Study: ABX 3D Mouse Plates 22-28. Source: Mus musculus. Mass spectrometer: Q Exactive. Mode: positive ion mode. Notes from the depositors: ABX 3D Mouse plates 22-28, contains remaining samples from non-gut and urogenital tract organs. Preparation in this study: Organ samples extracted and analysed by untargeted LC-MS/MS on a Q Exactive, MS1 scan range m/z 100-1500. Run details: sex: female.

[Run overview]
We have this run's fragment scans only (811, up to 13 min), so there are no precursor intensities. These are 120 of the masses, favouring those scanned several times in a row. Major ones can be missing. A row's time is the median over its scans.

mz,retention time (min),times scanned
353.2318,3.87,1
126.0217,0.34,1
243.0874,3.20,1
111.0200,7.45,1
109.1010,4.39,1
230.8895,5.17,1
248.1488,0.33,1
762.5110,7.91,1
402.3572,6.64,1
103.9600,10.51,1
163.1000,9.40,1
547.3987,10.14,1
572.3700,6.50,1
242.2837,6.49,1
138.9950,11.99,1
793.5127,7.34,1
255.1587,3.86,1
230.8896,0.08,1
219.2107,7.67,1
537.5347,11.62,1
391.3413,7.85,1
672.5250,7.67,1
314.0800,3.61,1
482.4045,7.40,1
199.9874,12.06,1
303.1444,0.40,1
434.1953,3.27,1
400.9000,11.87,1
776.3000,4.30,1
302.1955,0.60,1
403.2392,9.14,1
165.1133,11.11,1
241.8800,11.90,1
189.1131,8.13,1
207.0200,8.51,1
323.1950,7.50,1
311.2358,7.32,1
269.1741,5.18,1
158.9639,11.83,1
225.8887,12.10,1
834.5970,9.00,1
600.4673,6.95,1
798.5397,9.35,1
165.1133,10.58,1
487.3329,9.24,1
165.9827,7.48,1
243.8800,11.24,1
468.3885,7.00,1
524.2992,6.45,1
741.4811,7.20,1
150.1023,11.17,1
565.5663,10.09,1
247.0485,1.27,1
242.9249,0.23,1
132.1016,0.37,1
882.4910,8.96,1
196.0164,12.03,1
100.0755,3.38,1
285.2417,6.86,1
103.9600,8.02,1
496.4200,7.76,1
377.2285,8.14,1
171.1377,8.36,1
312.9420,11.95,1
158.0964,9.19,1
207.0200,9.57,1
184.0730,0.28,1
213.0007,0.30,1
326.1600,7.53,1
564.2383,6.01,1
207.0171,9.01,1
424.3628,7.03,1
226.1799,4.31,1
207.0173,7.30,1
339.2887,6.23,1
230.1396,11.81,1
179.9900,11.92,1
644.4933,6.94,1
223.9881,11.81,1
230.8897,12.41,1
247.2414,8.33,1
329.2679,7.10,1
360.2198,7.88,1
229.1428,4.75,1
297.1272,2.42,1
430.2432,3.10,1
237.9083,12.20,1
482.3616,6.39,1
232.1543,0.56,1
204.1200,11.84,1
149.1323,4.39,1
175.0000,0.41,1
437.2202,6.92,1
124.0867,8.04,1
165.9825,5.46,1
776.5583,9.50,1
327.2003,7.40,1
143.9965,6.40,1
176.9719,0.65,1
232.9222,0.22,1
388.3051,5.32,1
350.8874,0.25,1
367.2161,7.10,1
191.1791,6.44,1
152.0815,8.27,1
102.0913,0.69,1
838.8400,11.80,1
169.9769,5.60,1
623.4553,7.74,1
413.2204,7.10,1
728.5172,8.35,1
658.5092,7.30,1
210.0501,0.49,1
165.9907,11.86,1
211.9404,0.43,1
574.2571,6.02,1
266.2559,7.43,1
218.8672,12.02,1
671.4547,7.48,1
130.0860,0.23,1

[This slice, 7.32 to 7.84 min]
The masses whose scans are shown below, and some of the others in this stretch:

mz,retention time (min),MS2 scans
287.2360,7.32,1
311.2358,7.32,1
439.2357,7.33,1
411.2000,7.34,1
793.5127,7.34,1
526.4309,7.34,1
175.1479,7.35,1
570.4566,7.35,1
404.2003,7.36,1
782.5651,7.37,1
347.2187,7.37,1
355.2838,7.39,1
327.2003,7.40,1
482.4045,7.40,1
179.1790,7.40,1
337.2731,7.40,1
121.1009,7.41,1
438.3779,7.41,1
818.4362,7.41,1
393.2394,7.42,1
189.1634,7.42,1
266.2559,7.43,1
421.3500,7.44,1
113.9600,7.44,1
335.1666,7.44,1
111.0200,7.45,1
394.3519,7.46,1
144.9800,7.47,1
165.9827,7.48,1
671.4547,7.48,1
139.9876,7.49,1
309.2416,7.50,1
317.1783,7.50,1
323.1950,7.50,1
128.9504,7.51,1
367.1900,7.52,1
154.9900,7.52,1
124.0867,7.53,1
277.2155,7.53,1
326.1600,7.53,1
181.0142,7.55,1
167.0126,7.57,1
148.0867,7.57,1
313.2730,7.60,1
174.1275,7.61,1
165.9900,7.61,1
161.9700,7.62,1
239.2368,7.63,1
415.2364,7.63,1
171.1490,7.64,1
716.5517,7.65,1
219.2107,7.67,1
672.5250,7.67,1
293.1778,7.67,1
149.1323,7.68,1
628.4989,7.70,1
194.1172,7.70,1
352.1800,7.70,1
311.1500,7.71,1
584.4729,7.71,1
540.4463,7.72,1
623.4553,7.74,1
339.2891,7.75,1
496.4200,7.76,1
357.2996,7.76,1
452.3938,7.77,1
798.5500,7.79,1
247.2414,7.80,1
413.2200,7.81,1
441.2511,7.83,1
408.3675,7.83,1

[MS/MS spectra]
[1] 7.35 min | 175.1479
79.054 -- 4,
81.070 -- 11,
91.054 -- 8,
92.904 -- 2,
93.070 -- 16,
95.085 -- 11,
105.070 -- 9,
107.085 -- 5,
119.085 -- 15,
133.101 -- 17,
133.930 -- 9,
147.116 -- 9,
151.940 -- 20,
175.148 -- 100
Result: Composition C13H19+; not identified further.
Peaks: 79.054 C6H7+ (loss of C7H12) | 81.070 C6H9+ (loss of C7H10) | 91.054 C7H7+ (loss of C6H12) | 93.070 C7H9+ (loss of C6H10) | 95.085 C7H11+ (loss of C6H8) | 105.070 C8H9+ (loss of C5H10) | 107.085 C8H11+ (loss of C5H8) | 119.085 C9H11+ (loss of C4H8) | 133.101 C10H13+ (loss of C3H6) | 147.116 C11H15+ (loss of C2H4) | 175.148 C13H19+ (precursor)

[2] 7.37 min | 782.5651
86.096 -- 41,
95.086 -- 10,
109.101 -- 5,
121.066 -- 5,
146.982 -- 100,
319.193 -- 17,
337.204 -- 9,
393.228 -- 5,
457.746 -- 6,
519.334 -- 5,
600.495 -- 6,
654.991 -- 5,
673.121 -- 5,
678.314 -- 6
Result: Likely the lipid PC O-34:2;O (C42H82NO8P, [M+Na]+).
Peaks: 86.096 C5H12N+ | 95.086 C7H11+ | 109.101 C8H13+ | 146.982 C2H5NaO4P+ | 319.193 C22H25NO+• | 600.495 C36H67NNaO4+ (loss of C6H15O4P)

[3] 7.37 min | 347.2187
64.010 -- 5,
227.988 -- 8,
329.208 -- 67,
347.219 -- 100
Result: Ion formula probably C19H32NaO4+. This scan alone may not settle the call.
Peaks: 329.208 C19H30NaO3+ (loss of H2O) | 347.219 C19H32NaO4+ (precursor)

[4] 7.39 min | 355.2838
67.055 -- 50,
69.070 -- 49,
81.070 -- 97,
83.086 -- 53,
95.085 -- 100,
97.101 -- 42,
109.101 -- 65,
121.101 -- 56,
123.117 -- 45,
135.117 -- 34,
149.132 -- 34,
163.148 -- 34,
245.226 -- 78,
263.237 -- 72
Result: Ion C21H39O4+, likely [M+H]+ of C21H38O4; structure open.
Peaks: 67.055 C5H7+ | 69.070 C5H9+ | 81.070 C6H9+ | 83.086 C6H11+ | 95.085 C7H11+ | 97.101 C7H13+ | 109.101 C8H13+ | 121.101 C9H13+ | 123.117 C9H15+ | 135.117 C10H15+ | 149.132 C11H17+ | 163.148 C12H19+ (loss of C9H20O4) | 245.226 C18H29+ | 263.237 C18H31O+ (loss of C3H8O3)

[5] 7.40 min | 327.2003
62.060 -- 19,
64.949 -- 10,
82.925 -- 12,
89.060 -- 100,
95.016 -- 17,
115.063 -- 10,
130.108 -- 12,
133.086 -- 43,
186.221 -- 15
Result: [M+H]+ of C14H30O8: heptaethylene glycol, OCCOCCOCCOCCOCCOCCOCCO. Class: Organooxygen compounds. This scan alone may not settle the call.
Possible structures for C14H30O8 [M+H]+ (probability): heptaethylene glycol, OCCOCCOCCOCCOCCOCCOCCO 0.92 | something else 0.08
Peaks: 89.060 C4H9O2+ (piece *CCOCCO) | 133.086 C6H13O3+ (piece *CCOCCOCCO)

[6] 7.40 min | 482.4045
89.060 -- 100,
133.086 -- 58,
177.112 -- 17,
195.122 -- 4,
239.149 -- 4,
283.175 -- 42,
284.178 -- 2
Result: Ion C25H56NO7+, likely [M+NH4]+ of C25H52O7; structure open. Class: Organooxygen compounds.
Possible structures for C25H52O7 [M+NH4]+ (probability): CCCCCCCCCCCCCOCCOCCOCCOCCOCCOCCO 0.27 | CCCCCCCCCCCC(C)OCCOCCOCCOCCOCCOCCO (in silico) 0.08 | something else 0.65
Peaks: 283.175 C12H27O7+ (loss of C13H29N)

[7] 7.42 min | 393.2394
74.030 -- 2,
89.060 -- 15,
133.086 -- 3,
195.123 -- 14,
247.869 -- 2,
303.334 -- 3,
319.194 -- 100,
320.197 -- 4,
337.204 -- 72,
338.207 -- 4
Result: Comes out with scan 4, and the two masses fit one molecule, C21H38O4, as [M+H]+ there and [M+K]+ here. So this ion is probably C21H38KO4+.

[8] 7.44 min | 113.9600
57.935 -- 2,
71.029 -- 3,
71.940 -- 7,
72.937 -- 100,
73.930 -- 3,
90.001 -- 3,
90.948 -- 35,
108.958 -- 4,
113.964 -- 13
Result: Reads as inorganic or metal-containing ion.

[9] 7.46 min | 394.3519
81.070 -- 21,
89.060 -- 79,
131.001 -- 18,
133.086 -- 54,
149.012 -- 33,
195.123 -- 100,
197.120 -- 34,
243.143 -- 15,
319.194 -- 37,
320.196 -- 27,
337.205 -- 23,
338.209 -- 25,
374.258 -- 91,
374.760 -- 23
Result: Composition C21H48NO5+; not identified further. This scan alone may not settle the call.

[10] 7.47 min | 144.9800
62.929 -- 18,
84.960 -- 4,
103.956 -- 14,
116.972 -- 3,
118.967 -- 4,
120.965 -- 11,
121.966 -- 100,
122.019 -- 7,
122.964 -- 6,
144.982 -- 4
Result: Reads as inorganic or metal-containing ion.

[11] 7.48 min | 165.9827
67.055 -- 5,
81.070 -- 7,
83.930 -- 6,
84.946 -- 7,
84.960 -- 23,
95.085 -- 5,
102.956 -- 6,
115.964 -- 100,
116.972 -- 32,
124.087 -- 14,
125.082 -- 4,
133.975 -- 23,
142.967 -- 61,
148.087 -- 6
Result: Reads as inorganic or metal-containing ion.

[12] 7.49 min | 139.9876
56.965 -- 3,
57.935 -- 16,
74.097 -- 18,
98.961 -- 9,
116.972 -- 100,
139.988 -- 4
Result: Reads as inorganic or metal-containing ion. This scan alone may not settle the call.

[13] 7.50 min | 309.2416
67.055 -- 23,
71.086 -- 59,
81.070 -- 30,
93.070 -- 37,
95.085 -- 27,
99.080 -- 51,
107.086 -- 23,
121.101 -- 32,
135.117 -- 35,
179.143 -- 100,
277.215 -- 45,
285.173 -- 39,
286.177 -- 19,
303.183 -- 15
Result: Tentatively the lipid FA 18:3;O methyl ester (C19H32O3, [M+H]+).
Peaks: 67.055 C5H7+ | 71.086 C5H11+ | 81.070 C6H9+ | 93.070 C7H9+ | 95.085 C7H11+ | 99.080 C6H11O+ | 107.086 C8H11+ | 121.101 C9H13+ (loss of C10H20O3) | 135.117 C10H15+ (loss of C9H18O3) | 179.143 C12H19O+ (loss of C7H14O2) | 277.215 C18H29O2+ (loss of CH4O)

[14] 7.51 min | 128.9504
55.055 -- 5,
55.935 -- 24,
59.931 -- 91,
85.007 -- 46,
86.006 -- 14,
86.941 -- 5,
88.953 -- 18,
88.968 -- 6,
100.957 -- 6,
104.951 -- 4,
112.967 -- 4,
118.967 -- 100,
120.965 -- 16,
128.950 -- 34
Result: Reads as inorganic or metal-containing ion.

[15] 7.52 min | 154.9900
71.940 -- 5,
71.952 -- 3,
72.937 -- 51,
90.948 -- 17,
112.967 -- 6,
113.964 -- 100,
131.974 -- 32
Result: Reads as inorganic or metal-containing ion.

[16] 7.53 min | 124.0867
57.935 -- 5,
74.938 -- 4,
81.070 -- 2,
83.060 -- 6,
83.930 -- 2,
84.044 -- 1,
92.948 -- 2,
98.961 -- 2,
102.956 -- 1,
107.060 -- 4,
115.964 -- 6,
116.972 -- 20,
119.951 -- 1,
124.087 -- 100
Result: Reads as inorganic or metal-containing ion.

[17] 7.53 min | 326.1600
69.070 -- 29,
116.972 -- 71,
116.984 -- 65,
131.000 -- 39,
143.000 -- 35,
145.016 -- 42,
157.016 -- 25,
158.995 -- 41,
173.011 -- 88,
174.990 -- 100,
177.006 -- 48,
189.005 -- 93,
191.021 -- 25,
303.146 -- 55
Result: Ion formula probably C16H24NO6+. This spectrum alone may not be enough to confirm it. Much of the strong signal is not assigned to this ion.

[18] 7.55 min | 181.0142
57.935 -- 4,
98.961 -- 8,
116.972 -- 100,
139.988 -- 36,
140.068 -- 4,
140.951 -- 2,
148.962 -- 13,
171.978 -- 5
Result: Reads as inorganic or metal-containing ion.

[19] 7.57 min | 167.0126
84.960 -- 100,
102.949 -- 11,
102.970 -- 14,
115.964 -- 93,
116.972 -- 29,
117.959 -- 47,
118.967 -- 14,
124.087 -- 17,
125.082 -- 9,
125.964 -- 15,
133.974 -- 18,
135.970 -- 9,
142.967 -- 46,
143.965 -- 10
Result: Reads as inorganic or metal-containing ion.

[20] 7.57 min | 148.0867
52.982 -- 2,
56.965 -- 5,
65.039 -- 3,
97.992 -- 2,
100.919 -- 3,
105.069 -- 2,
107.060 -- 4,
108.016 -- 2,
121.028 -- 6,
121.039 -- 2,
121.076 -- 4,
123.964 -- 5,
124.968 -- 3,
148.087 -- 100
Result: Composition C8H10N3+; not identified further. This scan alone may not settle the call.

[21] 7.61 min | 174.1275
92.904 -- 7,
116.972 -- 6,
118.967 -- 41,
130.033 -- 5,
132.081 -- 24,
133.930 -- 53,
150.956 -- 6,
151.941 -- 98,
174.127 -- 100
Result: Ion formula probably C12H16N+. This scan alone may not settle the call. Much of the strong signal is not assigned to this ion.

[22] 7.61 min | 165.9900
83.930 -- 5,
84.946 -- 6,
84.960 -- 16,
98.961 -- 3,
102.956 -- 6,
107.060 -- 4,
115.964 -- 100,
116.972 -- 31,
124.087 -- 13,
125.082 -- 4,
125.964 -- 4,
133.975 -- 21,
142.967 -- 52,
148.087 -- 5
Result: Reads as inorganic or metal-containing ion.

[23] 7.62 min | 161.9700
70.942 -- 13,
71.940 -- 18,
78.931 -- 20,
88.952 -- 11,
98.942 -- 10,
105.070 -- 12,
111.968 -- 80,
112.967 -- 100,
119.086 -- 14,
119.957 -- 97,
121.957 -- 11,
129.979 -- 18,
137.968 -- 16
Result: Reads as inorganic or metal-containing ion.

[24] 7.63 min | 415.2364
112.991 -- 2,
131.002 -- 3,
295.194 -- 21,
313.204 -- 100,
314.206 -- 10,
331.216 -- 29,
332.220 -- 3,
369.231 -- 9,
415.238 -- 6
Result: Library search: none. Tentative formulas, best first: C19H35N4O4S+ 0.42.

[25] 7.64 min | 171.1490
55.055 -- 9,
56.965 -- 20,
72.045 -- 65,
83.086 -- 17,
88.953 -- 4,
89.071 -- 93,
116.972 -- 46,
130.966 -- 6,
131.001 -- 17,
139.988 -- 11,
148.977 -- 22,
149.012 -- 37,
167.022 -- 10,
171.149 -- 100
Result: Ion C9H19N2O+, likely [M+H]+ of C9H18N2O; structure open. This scan alone may not settle the call.
Peaks: 55.055 C4H7+ (loss of C5H12N2O) | 72.045 C3H6NO+ (loss of C6H13N) | 83.086 C6H11+ (loss of C3H8N2O) | 89.071 C3H9N2O+ (loss of C6H10) | 171.149 C9H19N2O+ (precursor)

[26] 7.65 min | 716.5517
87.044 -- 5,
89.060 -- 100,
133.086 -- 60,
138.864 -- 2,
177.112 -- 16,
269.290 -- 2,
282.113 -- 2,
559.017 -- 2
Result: Ion C36H78NO12+, likely [M+NH4]+ of C36H74O12; structure open. Class: Organooxygen compounds.
Possible structures for C36H74O12 [M+NH4]+ (probability): CCCCCCCCCCCCCCOCCOCCOCCOCCOCCOCCOCCOCCOCCOCCOCCO 0.46 | something else 0.54
Peaks: 87.044 C4H7O2+ | 89.060 C4H9O2+ | 133.086 C6H13O3+ | 177.112 C8H17O4+

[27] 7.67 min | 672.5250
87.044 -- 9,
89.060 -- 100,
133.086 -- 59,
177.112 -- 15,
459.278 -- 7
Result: Ion C34H74NO11+, likely [M+NH4]+ of C34H70O11; structure open. Class: Organooxygen compounds.
Possible structures for C34H70O11 [M+NH4]+ (probability): CCCCCCCCCCCCCCOCCOCCOCCOCCOCCOCCOCCOCCOCCOCCO 0.28 | CCCCCCCCCCCCC(C)OCCOCCOCCOCCOCCOCCOCCOCCOCCOCCO (in silico) 0.05 | something else 0.67
Peaks: 87.044 C4H7O2+ | 89.060 C4H9O2+ | 133.086 C6H13O3+ | 177.112 C8H17O4+ | 459.278 C20H43O11+

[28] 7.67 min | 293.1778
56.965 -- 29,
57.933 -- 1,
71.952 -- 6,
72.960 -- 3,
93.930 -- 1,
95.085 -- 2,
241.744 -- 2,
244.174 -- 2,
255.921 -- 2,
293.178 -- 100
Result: Reads as inorganic or metal-containing ion.

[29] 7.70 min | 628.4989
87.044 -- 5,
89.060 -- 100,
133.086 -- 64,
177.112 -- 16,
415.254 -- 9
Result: [M+NH4]+ of C32H66O10; a weak lead is CCCCCCCCCCCCCCOCCOCCOCCOCCOCCOCCOCCOCCOCCO or something close to it. Class: Organooxygen compounds.
Peaks: 87.044 C4H7O2+ | 89.060 C4H9O2+ | 133.086 C6H13O3+ | 177.112 C8H17O4+ | 415.254 C18H39O10+

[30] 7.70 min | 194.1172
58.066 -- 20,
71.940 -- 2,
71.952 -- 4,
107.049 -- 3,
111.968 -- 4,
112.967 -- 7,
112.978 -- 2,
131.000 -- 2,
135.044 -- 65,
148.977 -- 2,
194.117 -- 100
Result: Tentatively (4-carboxyphenyl)methyl-trimethylazanium, C[N+](C)(C)Cc1ccc(C(=O)O)cc1 (C11H16NO2, [M]+).
Possible structures for C11H16NO2 [M]+ (probability): (4-carboxyphenyl)methyl-trimethylazanium, C[N+](C)(C)Cc1ccc(C(=O)O)cc1 0.56 | (3-carboxyphenyl)methyl-trimethylazanium, C[N+](C)(C)Cc1cccc(C(=O)O)c1 0.06 | something else 0.38
Peaks: 58.066 C3H8N+ (loss of C8H8O2) | 107.049 C7H7O+ (loss of C4H9NO) | 135.044 C8H7O2+ (loss of C3H9N) | 194.117 C11H16NO2+ (precursor)

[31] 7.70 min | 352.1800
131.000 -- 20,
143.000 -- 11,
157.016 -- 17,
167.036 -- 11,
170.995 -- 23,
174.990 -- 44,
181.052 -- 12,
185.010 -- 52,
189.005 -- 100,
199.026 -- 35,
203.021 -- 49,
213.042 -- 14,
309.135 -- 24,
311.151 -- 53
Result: Reads as metal adduct ion.

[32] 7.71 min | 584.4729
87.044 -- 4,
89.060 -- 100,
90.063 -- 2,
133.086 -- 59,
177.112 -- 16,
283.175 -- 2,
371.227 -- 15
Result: [M+NH4]+ of C30H62O9; a weak lead is CCCCCCCCCCCCCCOCCOCCOCCOCCOCCOCCOCCOCCO or something close to it. Class: Organooxygen compounds.
Peaks: 87.044 C4H7O2+ | 89.060 C4H9O2+ | 133.086 C6H13O3+ | 177.112 C8H17O4+ | 371.227 C16H35O9+

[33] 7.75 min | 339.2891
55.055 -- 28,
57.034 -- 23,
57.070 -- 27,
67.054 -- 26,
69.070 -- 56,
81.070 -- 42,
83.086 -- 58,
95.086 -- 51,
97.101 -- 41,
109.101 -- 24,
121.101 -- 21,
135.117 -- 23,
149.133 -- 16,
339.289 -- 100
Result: Composition C21H39O3+; not identified further. Class: Glycerolipids.
Peaks: 55.055 C4H7+ | 57.034 C3H5O+ | 57.070 C4H9+ | 67.054 C5H7+ | 69.070 C5H9+ | 81.070 C6H9+ | 83.086 C6H11+ | 95.086 C7H11+ | 97.101 C7H13+ | 109.101 C8H13+ | 121.101 C9H13+ | 135.117 C10H15+ | 149.133 C11H17+ (loss of C10H22O3) | 339.289 C21H39O3+ (precursor)

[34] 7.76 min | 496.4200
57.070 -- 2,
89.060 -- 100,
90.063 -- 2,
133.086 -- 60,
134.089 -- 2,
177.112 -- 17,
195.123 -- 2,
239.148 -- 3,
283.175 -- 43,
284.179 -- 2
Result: Ion C26H58NO7+, likely [M+NH4]+ of C26H54O7; structure open. Class: Organooxygen compounds.
Peaks: 283.175 C12H27O7+

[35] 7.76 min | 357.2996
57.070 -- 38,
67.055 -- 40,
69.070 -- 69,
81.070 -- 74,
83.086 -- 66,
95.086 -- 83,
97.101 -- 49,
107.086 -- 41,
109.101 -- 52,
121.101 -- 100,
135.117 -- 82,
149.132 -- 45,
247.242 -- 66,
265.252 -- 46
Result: Tentatively the lipid MG 18:1 (C21H40O4, [M+H]+).
Peaks: 57.070 C4H9+ | 67.055 C5H7+ | 69.070 C5H9+ | 81.070 C6H9+ | 83.086 C6H11+ | 95.086 C7H11+ | 97.101 C7H13+ | 107.086 C8H11+ | 109.101 C8H13+ | 121.101 C9H13+ | 135.117 C10H15+ | 149.132 C11H17+ | 247.242 C18H31+ | 265.252 C18H33O+ (loss of C3H8O3)

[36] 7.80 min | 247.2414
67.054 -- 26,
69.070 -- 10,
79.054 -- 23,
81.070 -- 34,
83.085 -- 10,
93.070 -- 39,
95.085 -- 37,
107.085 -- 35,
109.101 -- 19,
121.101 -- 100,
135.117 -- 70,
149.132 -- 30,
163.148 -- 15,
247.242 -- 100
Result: Composition C18H31+; not identified further.
Peaks: 67.054 C5H7+ (loss of C13H24) | 69.070 C5H9+ (loss of C13H22) | 79.054 C6H7+ (loss of C12H24) | 81.070 C6H9+ (loss of C12H22) | 83.085 C6H11+ (loss of C12H20) | 93.070 C7H9+ (loss of C11H22) | 95.085 C7H11+ (loss of C11H20) | 107.085 C8H11+ (loss of C10H20) | 109.101 C8H13+ (loss of C10H18) | 121.101 C9H13+ (loss of C9H18) | 135.117 C10H15+ (loss of C8H16) | 149.132 C11H17+ (loss of C7H14) | 163.148 C12H19+ (loss of C6H12) | 247.242 C18H31+ (precursor)

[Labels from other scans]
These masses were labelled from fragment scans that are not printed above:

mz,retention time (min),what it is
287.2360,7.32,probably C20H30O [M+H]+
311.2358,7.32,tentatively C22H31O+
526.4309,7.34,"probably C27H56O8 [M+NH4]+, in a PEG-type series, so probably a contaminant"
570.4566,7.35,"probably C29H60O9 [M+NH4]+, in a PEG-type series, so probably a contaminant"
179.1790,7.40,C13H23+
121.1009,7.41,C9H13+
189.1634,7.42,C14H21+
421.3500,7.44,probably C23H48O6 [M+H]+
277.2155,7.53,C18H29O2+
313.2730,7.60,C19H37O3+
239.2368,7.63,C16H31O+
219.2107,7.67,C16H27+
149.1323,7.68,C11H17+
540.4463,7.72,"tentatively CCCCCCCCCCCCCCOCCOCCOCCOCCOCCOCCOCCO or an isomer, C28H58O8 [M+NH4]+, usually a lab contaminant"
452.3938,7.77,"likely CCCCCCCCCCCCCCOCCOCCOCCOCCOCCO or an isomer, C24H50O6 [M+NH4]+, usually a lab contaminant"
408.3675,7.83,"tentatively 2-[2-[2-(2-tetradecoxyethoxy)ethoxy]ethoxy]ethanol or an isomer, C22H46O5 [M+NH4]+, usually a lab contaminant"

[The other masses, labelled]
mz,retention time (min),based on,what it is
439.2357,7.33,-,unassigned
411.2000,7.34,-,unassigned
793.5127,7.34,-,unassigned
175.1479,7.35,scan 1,C13H19+
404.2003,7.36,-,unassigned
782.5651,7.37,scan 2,"likely PC O-34:2;O, C42H82NO8P [M+Na]+"
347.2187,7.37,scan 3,tentatively C19H32NaO4+
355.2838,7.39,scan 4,probably C21H38O4 [M+H]+
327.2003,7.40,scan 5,"likely heptaethylene glycol, C14H30O8 [M+H]+, usually a lab contaminant"
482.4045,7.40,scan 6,"probably C25H52O7 [M+NH4]+, in a PEG-type series, so probably a contaminant"
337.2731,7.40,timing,probably [M+H-H2O]+ of the molecule that gives 355.2838 (C21H38O4)
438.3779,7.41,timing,probably [M+NH4]+ of the molecule that gives 421.3500 (C23H48O6)
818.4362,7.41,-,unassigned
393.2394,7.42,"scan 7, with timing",probably [M+K]+ of the molecule that gives 355.2838 (C21H38O4)
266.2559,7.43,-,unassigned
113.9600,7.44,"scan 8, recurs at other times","probably an inorganic or metal-containing ion (perhaps background, or a peak's tail)"
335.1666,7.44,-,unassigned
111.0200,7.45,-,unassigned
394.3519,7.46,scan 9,"probably C21H48NO5+, in a PEG-type series, so probably a contaminant"
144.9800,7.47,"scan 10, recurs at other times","probably an inorganic or metal-containing ion (perhaps background, or a peak's tail)"
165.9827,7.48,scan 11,probably an inorganic or metal-containing ion
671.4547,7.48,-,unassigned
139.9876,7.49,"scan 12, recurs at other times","probably an inorganic or metal-containing ion (perhaps background, or a peak's tail)"
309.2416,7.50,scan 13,"tentatively FA 18:3;O methyl ester, C19H32O3 [M+H]+"
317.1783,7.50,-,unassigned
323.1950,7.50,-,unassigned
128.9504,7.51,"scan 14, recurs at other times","probably an inorganic or metal-containing ion (perhaps background, or a peak's tail)"
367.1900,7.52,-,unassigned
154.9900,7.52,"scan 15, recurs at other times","probably an inorganic or metal-containing ion (perhaps background, or a peak's tail)"
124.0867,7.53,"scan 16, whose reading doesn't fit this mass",unassigned
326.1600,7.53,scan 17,tentatively C16H24NO6+ (the spectrum may be mixed)
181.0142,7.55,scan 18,probably an inorganic or metal-containing ion
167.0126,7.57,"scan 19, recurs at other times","probably an inorganic or metal-containing ion (perhaps background, or a peak's tail)"
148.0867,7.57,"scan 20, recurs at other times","probably C8H10N3+ (perhaps background, or a peak's tail)"
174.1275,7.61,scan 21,tentatively C12H16N+ (the spectrum may be mixed)
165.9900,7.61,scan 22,probably an inorganic or metal-containing ion
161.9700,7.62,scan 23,probably an inorganic or metal-containing ion
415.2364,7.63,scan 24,unassigned
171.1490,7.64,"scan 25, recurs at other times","probably C9H18N2O [M+H]+ (perhaps background, or a peak's tail)"
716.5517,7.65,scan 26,"probably C36H74O12 [M+NH4]+, in a PEG-type series, so probably a contaminant"
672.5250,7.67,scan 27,"probably C34H70O11 [M+NH4]+, in a PEG-type series, so probably a contaminant"
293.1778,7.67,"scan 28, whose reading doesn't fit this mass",unassigned
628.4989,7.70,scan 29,"tentatively CCCCCCCCCCCCCCOCCOCCOCCOCCOCCOCCOCCOCCOCCO or an isomer, C32H66O10 [M+NH4]+, usually a lab contaminant"
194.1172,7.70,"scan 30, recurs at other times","tentatively (4-carboxyphenyl)methyl-trimethylazanium, C11H16NO2 [M]+, usually a lab contaminant (perhaps background, or a peak's tail)"
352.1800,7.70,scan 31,probably a metal adduct ion
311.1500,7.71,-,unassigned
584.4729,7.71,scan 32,"tentatively CCCCCCCCCCCCCCOCCOCCOCCOCCOCCOCCOCCOCCO or an isomer, C30H62O9 [M+NH4]+, usually a lab contaminant"
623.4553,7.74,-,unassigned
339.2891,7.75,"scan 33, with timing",probably [M+H-H2O]+ of the molecule that gives 357.2996 (tentatively MG 18:1)
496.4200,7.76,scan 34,"probably C26H54O7 [M+NH4]+, in a PEG-type series, so probably a contaminant"
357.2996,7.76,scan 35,"tentatively MG 18:1, C21H40O4 [M+H]+"
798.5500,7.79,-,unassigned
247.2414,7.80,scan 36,C18H31+
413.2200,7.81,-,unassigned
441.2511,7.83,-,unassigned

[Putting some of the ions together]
- At 7.39 min, 3 masses probably come from one molecule, C21H38O4: 355.2838 [M+H]+, 393.2394 [M+K]+ and 337.2731 [M+H-H2O]+.
- At 7.44 min, 2 masses probably come from one molecule, C23H48O6: 421.3500 [M+H]+ and 438.3779 [M+NH4]+.
- At 7.76 min, 2 masses probably come from one molecule, tentatively MG 18:1 (C21H40O4): 357.2996 [M+H]+ and 339.2891 [M+H-H2O]+.